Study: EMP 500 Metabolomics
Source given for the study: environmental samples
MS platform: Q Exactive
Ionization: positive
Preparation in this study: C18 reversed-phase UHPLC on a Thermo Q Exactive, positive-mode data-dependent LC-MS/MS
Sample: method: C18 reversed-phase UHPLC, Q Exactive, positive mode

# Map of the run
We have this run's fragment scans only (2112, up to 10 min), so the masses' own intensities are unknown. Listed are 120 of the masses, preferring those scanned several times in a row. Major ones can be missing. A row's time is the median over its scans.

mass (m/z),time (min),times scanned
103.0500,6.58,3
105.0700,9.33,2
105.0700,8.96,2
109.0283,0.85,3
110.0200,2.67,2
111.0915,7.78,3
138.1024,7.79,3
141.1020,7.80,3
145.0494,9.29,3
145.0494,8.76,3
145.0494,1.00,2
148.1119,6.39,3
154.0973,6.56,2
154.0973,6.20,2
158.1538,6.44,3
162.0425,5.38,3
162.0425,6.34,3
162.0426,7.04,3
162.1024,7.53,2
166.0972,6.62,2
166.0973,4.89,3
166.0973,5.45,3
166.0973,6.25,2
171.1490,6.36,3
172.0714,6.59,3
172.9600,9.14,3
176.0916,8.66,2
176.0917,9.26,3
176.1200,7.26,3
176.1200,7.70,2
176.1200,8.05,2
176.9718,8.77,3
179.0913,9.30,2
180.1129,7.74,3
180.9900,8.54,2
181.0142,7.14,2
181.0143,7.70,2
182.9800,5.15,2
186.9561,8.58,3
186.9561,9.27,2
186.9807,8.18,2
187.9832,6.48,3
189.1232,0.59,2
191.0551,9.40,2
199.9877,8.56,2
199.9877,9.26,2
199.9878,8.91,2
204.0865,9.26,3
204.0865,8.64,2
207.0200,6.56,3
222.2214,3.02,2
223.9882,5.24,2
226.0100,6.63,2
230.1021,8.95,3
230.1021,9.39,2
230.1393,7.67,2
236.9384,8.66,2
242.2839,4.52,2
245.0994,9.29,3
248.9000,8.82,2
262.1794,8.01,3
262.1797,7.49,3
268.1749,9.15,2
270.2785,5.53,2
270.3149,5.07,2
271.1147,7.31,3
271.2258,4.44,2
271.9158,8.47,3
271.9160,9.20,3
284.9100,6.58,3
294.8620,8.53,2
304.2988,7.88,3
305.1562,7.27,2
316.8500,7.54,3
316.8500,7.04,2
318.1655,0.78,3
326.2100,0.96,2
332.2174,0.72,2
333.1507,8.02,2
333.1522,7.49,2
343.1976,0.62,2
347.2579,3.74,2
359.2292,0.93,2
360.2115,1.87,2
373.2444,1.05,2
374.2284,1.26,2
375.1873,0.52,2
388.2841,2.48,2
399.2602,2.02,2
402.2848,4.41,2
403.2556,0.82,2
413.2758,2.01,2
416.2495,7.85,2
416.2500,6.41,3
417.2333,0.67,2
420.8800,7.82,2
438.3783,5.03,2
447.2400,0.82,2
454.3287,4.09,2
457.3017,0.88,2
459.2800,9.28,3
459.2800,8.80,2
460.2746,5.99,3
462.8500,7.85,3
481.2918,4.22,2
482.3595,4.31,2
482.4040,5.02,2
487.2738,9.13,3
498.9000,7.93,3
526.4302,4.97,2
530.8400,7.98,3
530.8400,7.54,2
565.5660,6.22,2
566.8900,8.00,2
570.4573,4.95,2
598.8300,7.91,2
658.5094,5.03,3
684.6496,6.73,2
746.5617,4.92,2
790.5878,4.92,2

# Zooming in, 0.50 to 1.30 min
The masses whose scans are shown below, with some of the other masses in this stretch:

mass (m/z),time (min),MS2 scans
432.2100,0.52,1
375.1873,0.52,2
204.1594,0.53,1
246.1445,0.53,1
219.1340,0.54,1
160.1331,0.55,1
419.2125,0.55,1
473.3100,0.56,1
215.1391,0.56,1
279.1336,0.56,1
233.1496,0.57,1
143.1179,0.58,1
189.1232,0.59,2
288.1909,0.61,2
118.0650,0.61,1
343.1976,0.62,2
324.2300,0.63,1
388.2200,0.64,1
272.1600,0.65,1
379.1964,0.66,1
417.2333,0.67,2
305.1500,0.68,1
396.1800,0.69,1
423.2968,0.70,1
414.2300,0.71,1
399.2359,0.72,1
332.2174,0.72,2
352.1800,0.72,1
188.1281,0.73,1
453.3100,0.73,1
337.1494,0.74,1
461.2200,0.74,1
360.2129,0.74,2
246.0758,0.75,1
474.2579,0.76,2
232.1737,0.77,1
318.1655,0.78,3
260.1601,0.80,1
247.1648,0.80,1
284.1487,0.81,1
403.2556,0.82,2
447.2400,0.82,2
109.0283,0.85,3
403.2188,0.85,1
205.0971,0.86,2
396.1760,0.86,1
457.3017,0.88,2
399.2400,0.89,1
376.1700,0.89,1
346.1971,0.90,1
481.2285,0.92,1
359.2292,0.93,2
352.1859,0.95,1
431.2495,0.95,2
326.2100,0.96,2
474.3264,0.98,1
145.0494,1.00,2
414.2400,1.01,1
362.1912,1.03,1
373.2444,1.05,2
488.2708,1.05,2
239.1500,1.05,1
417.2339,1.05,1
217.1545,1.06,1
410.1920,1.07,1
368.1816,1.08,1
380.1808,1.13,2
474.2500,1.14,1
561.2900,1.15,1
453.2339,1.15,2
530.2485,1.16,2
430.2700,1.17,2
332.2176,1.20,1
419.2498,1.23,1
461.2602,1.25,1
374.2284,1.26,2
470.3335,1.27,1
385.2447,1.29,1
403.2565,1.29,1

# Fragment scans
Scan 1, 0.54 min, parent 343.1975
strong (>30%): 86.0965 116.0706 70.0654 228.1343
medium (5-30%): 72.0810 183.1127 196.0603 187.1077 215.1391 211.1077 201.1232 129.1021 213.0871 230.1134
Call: Tentatively Leu-Asn-Pro, CC(C)CC(N)C(=O)NC(CC(N)=O)C(=O)N1CCCC1C(=O)O or a related isomer (C15H26N4O5, [M+H]+).
Candidates for C15H26N4O5 [M+H]+, with the chance of each:
  38% Leu-Asn-Pro, CC(C)CC(N)C(=O)NC(CC(N)=O)C(=O)N1CCCC1C(=O)O
  7% Ile-Asn-Pro, CCC(C)C(N)C(=O)NC(CC(N)=O)C(=O)N1CCCC1C(=O)O
  55% something else

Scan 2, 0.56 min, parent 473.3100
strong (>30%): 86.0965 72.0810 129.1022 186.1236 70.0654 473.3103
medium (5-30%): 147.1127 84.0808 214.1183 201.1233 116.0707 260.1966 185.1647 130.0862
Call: Assigned product ions: 186.1236 C8H16N3O2+, 129.1022 C6H13N2O+, 86.0965 C5H12N+, 72.0810 C4H10N+. Likely formula C21H40N6O6 ([M+H]+, ion C21H41N6O6+).

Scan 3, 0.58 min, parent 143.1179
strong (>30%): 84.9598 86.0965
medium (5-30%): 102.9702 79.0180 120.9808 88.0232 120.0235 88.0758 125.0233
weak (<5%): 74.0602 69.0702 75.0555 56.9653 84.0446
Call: Composition C7H15N2O+; not identified further. This scan alone may not settle the call. Some main peaks are unassigned, so the spectrum may be mixed.

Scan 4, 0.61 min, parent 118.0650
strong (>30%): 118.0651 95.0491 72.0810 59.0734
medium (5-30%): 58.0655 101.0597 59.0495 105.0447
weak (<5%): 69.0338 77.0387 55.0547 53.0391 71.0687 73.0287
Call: Composition C8H8N+; not identified further.

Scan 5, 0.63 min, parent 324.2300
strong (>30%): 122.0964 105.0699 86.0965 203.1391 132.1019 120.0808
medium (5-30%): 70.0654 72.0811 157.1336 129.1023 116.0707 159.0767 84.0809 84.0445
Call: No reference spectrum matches. Formula: undetermined. By mass alone: 132.1019 C6H14NO2+, 122.0964 C8H12N+, 120.0808 C8H10N+, 105.0699 C8H9+, 86.0965 C5H12N+. Often a marker: 120.0808 (phenylalanine immonium), 86.0965 (leucine or isoleucine immonium); isomers are possible.

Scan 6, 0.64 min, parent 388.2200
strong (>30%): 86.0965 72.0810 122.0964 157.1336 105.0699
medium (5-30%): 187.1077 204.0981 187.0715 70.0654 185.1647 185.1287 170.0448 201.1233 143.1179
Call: Likely formula C16H29N5O6 ([M+H]+, ion C16H30N5O6+). This scan alone may not settle the call.

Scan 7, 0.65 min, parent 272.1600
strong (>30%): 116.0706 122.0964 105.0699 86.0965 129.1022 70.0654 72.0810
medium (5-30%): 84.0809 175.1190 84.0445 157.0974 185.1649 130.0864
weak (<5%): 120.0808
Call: Likely formula C12H21N3O4 ([M+H]+, ion C12H22N3O4+). Likely class: Carboxylic acids and derivatives.
Candidates for C12H21N3O4 [M+H]+, with the chance of each:
  9% Val-Gly-Pro, CC(C)C(N)C(=O)NCC(=O)N1CCCC1C(=O)O
  9% Gly-Val-Pro, CC(C)C(NC(=O)CN)C(=O)N1CCCC1C(=O)O
  4% 1-[2-(carbamoylamino)hexanoyl]pyrrolidine-2-carboxylic acid, CCCCC(NC(N)=O)C(=O)N1CCCC1C(=O)O
  78% something else

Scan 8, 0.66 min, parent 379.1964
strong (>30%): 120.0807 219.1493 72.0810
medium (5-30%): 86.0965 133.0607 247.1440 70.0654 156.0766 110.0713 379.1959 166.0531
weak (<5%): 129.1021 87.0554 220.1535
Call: Tentatively Val-Phe-Asn, CC(C)C(N)C(=O)NC(Cc1ccccc1)C(=O)NC(CC(N)=O)C(=O)O or a related isomer (C18H26N4O5, [M+H]+). Likely class: Polypeptides.

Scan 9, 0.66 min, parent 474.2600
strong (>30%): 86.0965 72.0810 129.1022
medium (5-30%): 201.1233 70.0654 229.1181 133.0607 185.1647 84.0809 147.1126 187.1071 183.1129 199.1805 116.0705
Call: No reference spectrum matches. Candidate ion formulas, none certain: C25H36N3O6+, score 0.16. By mass alone: 129.1022 C6H13N2O+, 86.0965 C5H12N+, 84.0809 C5H10N+, 72.0810 C4H10N+, 70.0654 C4H8N+. Often a marker: 86.0965 (leucine or isoleucine immonium), 84.0809 (lysine or pipecolate immonium), 70.0654 (proline immonium); isomers are possible.

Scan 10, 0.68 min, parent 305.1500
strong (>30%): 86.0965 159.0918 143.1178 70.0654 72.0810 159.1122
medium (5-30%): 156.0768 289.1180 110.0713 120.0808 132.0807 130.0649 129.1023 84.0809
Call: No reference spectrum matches. Candidate ion formulas, none certain: C16H21N2O4+, score 0.19. Neutral losses: C6H10O4 to 159.0918. By mass alone: 159.0918 C10H11N2+, 143.1178 C7H15N2O+, 86.0965 C5H12N+, 72.0810 C4H10N+, 70.0654 C4H8N+. Often a marker: 159.0918 (tryptophan immonium), 86.0965 (leucine or isoleucine immonium), 70.0654 (proline immonium); isomers are possible.

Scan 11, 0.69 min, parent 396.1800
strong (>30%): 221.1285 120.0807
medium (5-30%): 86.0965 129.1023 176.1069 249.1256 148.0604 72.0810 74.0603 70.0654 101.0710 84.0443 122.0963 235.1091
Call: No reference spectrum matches. Candidate ion formulas, none certain: C15H30N3O7S+, score 0.12. By mass alone: 129.1023 C6H13N2O+, 120.0807 C8H10N+, 86.0965 C5H12N+, 74.0603 C3H8NO+, 72.0810 C4H10N+. Often a marker: 120.0807 (phenylalanine immonium), 86.0965 (leucine or isoleucine immonium); isomers are possible.

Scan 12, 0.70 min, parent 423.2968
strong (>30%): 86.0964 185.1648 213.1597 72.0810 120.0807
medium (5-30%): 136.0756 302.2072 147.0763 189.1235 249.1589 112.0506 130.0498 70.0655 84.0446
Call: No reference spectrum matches. Candidate ion formulas, none certain: C22H39N4O4+, score 0.25. By mass alone: 147.0763 C5H11N2O3+, 136.0756 C8H10NO+, 120.0807 C8H10N+, 86.0964 C5H12N+, 72.0810 C4H10N+. Often a marker: 136.0756 (tyrosine immonium), 120.0807 (phenylalanine immonium), 86.0964 (leucine or isoleucine immonium); isomers are possible.

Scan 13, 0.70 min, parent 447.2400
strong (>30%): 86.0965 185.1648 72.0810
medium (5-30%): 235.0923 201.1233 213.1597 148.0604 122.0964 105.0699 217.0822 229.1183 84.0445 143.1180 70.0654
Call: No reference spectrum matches. Formula: undetermined. By mass alone: 122.0964 C8H12N+, 105.0699 C8H9+, 86.0965 C5H12N+, 84.0445 C4H6NO+, 72.0810 C4H10N+. Often a marker: 86.0965 (leucine or isoleucine immonium); isomers are possible.

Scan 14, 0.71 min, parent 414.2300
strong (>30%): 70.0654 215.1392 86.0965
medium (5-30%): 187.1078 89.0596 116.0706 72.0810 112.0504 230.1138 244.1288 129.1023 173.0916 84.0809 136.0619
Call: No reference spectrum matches. Formula: undetermined. By mass alone: 116.0706 C5H10NO2+, 89.0596 C4H9O2+, 86.0965 C5H12N+, 72.0810 C4H10N+, 70.0654 C4H8N+. Often a marker: 89.0596 (polyethylene glycol unit), 86.0965 (leucine or isoleucine immonium), 70.0654 (proline immonium); isomers are possible.

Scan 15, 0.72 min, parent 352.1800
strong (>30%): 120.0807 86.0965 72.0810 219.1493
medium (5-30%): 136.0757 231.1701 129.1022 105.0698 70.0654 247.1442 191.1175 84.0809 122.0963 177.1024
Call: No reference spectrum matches. Candidate ion formulas, none certain: C16H26N5O2S+, score 0.26. By mass alone: 136.0757 C8H10NO+, 129.1022 C6H13N2O+, 120.0807 C8H10N+, 86.0965 C5H12N+, 72.0810 C4H10N+. Often a marker: 120.0807 (phenylalanine immonium), 86.0965 (leucine or isoleucine immonium); isomers are possible.

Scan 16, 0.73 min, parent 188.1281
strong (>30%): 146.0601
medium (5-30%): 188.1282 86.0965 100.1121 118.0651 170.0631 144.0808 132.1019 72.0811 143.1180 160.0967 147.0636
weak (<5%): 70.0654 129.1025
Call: Assigned ions: 118.0651 C8H8N+, 100.1121 C6H14N+, 86.0965 C5H12N+. Ion formula probably C9H18NO3+.

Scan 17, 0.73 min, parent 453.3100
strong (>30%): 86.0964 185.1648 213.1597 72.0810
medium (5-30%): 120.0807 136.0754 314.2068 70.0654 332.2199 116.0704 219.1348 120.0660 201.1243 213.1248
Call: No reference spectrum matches. Candidate ion formulas, none certain: C28H41N2O3+, score 0.54. Top candidate: [M+H]+ of C28H40N2O3. By mass alone: 120.0807 C8H10N+, 116.0704 C5H10NO2+, 86.0964 C5H12N+, 72.0810 C4H10N+, 70.0654 C4H8N+. Often a marker: 120.0807 (phenylalanine immonium), 86.0964 (leucine or isoleucine immonium); isomers are possible.

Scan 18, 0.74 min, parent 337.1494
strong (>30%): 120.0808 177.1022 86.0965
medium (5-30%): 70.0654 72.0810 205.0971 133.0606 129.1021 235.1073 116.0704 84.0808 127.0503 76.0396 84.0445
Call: Tentatively NCC(=O)NC(Cc1ccccc1)C(=O)NCC(=O)NCC(=O)O or a related isomer (C15H20N4O5, [M+H]+).

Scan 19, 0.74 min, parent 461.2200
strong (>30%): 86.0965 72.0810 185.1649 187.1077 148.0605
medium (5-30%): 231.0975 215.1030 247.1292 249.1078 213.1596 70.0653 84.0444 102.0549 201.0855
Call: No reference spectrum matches. Formula: undetermined. By mass alone: 102.0549 C4H8NO2+, 86.0965 C5H12N+, 84.0444 C4H6NO+, 72.0810 C4H10N+, 70.0653 C4H8N+. Often a marker: 86.0965 (leucine or isoleucine immonium), 70.0653 (proline immonium); isomers are possible.

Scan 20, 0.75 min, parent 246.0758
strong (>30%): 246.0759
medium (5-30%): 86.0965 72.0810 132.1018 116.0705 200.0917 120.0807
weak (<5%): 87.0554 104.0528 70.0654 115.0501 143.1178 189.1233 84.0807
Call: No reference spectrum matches. Formula: undetermined. By mass alone: 120.0807 C8H10N+, 115.0501 C4H7N2O2+, 87.0554 C3H7N2O+, 72.0810 C4H10N+, 70.0654 C4H8N+. Often a marker: 120.0807 (phenylalanine immonium); isomers are possible.

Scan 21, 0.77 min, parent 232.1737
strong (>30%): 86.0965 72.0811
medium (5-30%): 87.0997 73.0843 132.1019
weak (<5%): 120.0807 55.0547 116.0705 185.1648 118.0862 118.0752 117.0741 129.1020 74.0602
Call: Tentatively H-Ile-Val-OH, CCC(C)C(N)C(=O)NC(C(=O)O)C(C)C or a related isomer (C11H22N2O3, [M+H]+). The selected precursor is its M+1 isotope peak.

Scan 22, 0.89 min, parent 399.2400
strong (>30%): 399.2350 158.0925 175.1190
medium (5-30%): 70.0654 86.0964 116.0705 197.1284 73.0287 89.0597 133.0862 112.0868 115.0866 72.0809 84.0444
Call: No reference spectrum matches. Formula: undetermined. By mass alone: 158.0925 C6H12N3O2+, 116.0705 C5H10NO2+, 86.0964 C5H12N+, 73.0287 C3H5O2+, 70.0654 C4H8N+. Often a marker: 86.0964 (leucine or isoleucine immonium), 70.0654 (proline immonium); isomers are possible.

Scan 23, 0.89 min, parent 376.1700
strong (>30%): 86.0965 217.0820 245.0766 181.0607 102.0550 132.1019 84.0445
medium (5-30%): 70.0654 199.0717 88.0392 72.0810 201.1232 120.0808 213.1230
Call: Likely formula C15H25N3O8 ([M+H]+, ion C15H26N3O8+).
Candidates for C15H25N3O8 [M+H]+, with the chance of each:
  9% Asp-Glu-Ile, CCC(C)C(NC(=O)C(CCC(=O)O)NC(=O)C(N)CC(=O)O)C(=O)O
  8% Asp-Glu-Leu, CC(C)CC(NC(=O)C(CCC(=O)O)NC(=O)C(N)CC(=O)O)C(=O)O
  83% something else

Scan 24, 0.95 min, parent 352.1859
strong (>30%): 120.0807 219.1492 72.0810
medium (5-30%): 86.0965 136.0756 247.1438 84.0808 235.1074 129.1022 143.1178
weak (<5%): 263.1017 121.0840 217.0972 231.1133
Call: Tentatively Phe-Val-Ser, CC(C)C(NC(=O)C(N)Cc1ccccc1)C(=O)NC(CO)C(=O)O or a related isomer (C17H25N3O5, [M+H]+). Likely class: Polypeptides.
Candidates for C17H25N3O5 [M+H]+, with the chance of each:
  34% Phe-Val-Ser, CC(C)C(NC(=O)C(N)Cc1ccccc1)C(=O)NC(CO)C(=O)O
  6% Phe-Ser-Val, CC(C)C(NC(=O)C(CO)NC(=O)C(N)Cc1ccccc1)C(=O)O
  60% something else

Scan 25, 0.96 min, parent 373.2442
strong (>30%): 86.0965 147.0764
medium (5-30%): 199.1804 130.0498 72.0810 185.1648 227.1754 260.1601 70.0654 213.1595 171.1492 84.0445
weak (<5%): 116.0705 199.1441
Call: Tentatively Ile-Ile-Gln, CCC(C)C(N)C(=O)NC(C(=O)NC(CCC(N)=O)C(=O)O)C(C)CC or a related isomer (C17H32N4O5, [M+H]+).
Candidates for C17H32N4O5 [M+H]+, with the chance of each:
  12% Ile-Ile-Gln, CCC(C)C(N)C(=O)NC(C(=O)NC(CCC(N)=O)C(=O)O)C(C)CC
  4% Ile-Leu-Gln, CCC(C)C(N)C(=O)NC(CC(C)C)C(=O)NC(CCC(N)=O)C(=O)O
  3% Leu-Leu-Gln, CC(C)CC(N)C(=O)NC(CC(C)C)C(=O)NC(CCC(N)=O)C(=O)O
  81% something else

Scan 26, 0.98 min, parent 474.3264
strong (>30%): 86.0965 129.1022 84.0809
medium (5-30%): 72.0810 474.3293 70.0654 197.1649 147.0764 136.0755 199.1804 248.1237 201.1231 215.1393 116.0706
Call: Assigned product ions: 197.1649 C11H21N2O+, 129.1022 C6H13N2O+, 86.0965 C5H12N+, 84.0809 C5H10N+, 72.0810 C4H10N+, 70.0654 C4H8N+. Ion formula probably C22H44N5O6+.

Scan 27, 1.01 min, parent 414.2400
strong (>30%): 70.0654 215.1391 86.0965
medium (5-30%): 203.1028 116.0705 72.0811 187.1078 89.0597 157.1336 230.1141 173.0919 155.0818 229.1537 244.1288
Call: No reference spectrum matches. Formula: undetermined. By mass alone: 116.0705 C5H10NO2+, 89.0597 C4H9O2+, 86.0965 C5H12N+, 72.0811 C4H10N+, 70.0654 C4H8N+. Often a marker: 89.0597 (polyethylene glycol unit), 86.0965 (leucine or isoleucine immonium), 70.0654 (proline immonium); isomers are possible.

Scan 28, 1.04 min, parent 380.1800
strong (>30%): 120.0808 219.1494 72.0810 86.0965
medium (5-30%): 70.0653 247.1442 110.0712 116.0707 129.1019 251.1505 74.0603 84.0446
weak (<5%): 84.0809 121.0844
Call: Assigned ions: 247.1442 C14H19N2O2+, 219.1494 C13H19N2O+, 120.0808 C8H10N+, 86.0965 C5H12N+, 72.0810 C4H10N+, 70.0653 C4H8N+. Tentatively Val-Phe-Asp, CC(C)C(N)C(=O)NC(Cc1ccccc1)C(=O)NC(CC(=O)O)C(=O)O or a related isomer (C18H25N3O6, [M+H]+).

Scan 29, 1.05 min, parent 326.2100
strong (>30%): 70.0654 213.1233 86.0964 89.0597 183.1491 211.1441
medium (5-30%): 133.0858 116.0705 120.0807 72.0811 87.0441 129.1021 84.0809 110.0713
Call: Likely formula C16H27N3O4 ([M+H]+, ion C16H28N3O4+).
Candidates for C16H27N3O4 [M+H]+, with the chance of each:
  18% Ile-Pro-Pro, CCC(C)C(N)C(=O)N1CCCC1C(=O)N1CCCC1C(=O)O
  11% Leu-Pro-Pro, CC(C)CC(N)C(=O)N1CCCC1C(=O)N1CCCC1C(=O)O
  71% something else

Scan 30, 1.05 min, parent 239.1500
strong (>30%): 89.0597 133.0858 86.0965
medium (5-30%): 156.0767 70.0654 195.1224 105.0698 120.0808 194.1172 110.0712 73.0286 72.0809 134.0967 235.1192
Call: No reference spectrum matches. Formula: undetermined. By mass alone: 156.0767 C6H10N3O2+, 133.0858 C6H13O3+, 89.0597 C4H9O2+, 86.0965 C5H12N+, 70.0654 C4H8N+. Often a marker: 133.0858 (polyethylene glycol unit), 89.0597 (polyethylene glycol unit), 86.0965 (leucine or isoleucine immonium); isomers are possible.

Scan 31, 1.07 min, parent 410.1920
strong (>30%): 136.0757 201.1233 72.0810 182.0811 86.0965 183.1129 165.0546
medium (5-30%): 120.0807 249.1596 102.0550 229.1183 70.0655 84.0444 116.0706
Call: [M+H]+ of C19H27N3O7; probably Glu-Val-Tyr, CC(C)C(NC(=O)C(N)CCC(=O)O)C(=O)NC(Cc1ccc(O)cc1)C(=O)O or a near isomer.

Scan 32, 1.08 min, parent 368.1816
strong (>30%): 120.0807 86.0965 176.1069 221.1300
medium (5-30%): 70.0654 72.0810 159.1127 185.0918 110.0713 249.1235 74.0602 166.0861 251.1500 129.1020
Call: Likely formula C17H25N3O6 ([M+H]+, ion C17H26N3O6+). This scan alone may not settle the call.

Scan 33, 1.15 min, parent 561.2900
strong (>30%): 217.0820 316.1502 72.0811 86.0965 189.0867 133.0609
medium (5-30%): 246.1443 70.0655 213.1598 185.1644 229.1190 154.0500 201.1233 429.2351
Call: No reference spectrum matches. Formula: undetermined. By mass alone: 154.0500 C7H8NO3+, 86.0965 C5H12N+, 72.0811 C4H10N+, 70.0655 C4H8N+. Often a marker: 86.0965 (leucine or isoleucine immonium), 70.0655 (proline immonium); isomers are possible.

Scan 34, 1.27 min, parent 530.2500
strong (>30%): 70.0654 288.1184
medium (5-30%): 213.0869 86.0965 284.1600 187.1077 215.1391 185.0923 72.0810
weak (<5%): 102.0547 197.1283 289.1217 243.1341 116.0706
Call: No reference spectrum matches. Formula: undetermined. By mass alone: 86.0965 C5H12N+, 72.0810 C4H10N+, 70.0654 C4H8N+. Often a marker: 86.0965 (leucine or isoleucine immonium), 70.0654 (proline immonium); isomers are possible.

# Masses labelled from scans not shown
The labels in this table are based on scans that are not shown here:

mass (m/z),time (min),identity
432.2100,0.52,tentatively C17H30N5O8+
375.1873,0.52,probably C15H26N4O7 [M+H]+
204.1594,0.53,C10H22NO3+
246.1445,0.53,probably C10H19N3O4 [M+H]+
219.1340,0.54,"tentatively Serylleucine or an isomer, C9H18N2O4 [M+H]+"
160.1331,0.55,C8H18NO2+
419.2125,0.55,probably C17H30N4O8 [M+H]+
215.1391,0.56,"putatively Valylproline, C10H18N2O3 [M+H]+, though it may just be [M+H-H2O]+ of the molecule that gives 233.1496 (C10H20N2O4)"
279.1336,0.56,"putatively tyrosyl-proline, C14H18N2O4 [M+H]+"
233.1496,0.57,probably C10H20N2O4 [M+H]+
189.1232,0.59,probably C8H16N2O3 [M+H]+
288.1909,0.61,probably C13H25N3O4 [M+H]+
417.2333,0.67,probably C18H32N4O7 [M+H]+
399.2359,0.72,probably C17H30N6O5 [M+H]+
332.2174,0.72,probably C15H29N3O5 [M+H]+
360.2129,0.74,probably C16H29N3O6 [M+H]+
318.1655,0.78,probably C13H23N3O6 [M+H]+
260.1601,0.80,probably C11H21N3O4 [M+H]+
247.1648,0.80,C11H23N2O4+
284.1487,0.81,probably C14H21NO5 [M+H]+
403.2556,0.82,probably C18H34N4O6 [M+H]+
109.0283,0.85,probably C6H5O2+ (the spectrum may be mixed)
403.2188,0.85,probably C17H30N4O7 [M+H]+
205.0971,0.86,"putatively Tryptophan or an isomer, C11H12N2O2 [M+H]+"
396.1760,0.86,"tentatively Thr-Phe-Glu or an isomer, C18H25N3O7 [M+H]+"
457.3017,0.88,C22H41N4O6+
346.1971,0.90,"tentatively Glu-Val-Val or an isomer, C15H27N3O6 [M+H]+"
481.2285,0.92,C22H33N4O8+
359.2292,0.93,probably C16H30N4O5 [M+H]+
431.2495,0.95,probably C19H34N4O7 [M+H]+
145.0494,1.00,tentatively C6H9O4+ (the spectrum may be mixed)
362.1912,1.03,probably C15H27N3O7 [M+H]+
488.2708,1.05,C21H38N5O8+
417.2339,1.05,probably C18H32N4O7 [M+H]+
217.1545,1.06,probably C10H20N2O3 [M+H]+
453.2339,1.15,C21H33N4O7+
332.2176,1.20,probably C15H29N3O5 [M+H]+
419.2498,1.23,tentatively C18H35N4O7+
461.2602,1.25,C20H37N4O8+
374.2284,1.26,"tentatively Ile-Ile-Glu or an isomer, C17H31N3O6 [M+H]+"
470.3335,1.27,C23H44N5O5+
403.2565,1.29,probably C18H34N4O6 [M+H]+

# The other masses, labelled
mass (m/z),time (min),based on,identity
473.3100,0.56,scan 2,probably C21H40N6O6 [M+H]+
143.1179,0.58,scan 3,probably C7H15N2O+ (the spectrum may be mixed)
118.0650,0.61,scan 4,probably C8H8N+
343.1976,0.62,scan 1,"tentatively Leu-Asn-Pro or an isomer, C15H26N4O5 [M+H]+"
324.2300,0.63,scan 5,unlabelled
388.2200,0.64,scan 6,probably C16H29N5O6 [M+H]+
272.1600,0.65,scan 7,probably C12H21N3O4 [M+H]+
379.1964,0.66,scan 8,"tentatively Val-Phe-Asn or an isomer, C18H26N4O5 [M+H]+"
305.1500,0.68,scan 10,unlabelled
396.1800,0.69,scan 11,unlabelled
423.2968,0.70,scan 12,unlabelled
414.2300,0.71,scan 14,unlabelled
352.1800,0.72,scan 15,unlabelled
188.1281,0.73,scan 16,tentatively C9H18NO3+
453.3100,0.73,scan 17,unlabelled
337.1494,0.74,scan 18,"tentatively NCC(=O)NC(Cc1ccccc1)C(=O)NCC(=O)NCC(=O)O or an isomer, C15H20N4O5 [M+H]+"
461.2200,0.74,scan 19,unlabelled
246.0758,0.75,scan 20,unlabelled
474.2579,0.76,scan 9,unlabelled
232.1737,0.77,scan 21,perhaps an isotope peak of C11H23N2O3+
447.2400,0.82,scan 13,unlabelled
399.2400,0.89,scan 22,unlabelled
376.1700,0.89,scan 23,probably C15H25N3O8 [M+H]+
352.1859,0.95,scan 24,"tentatively Phe-Val-Ser or an isomer, C17H25N3O5 [M+H]+"
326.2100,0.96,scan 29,probably C16H27N3O4 [M+H]+
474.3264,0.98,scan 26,tentatively C22H44N5O6+
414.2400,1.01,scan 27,unlabelled
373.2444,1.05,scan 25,"tentatively Ile-Ile-Gln or an isomer, C17H32N4O5 [M+H]+"
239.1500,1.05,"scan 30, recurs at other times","unlabelled (perhaps background, or a peak's tail)"
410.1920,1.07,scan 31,"likely Glu-Val-Tyr or an isomer, C19H27N3O7 [M+H]+"
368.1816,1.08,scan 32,probably C17H25N3O6 [M+H]+
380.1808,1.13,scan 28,"tentatively Val-Phe-Asp or an isomer, C18H25N3O6 [M+H]+"
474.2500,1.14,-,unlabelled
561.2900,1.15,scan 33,unlabelled
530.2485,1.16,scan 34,unlabelled
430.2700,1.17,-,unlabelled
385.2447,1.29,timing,probably [M+H-H2O]+ of the molecule that gives 403.2565 (C18H34N4O6)

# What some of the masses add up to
- At 1.29 min, 2 masses probably come from one molecule, C18H34N4O6: 403.2565 [M+H]+ and 385.2447 [M+H-H2O]+.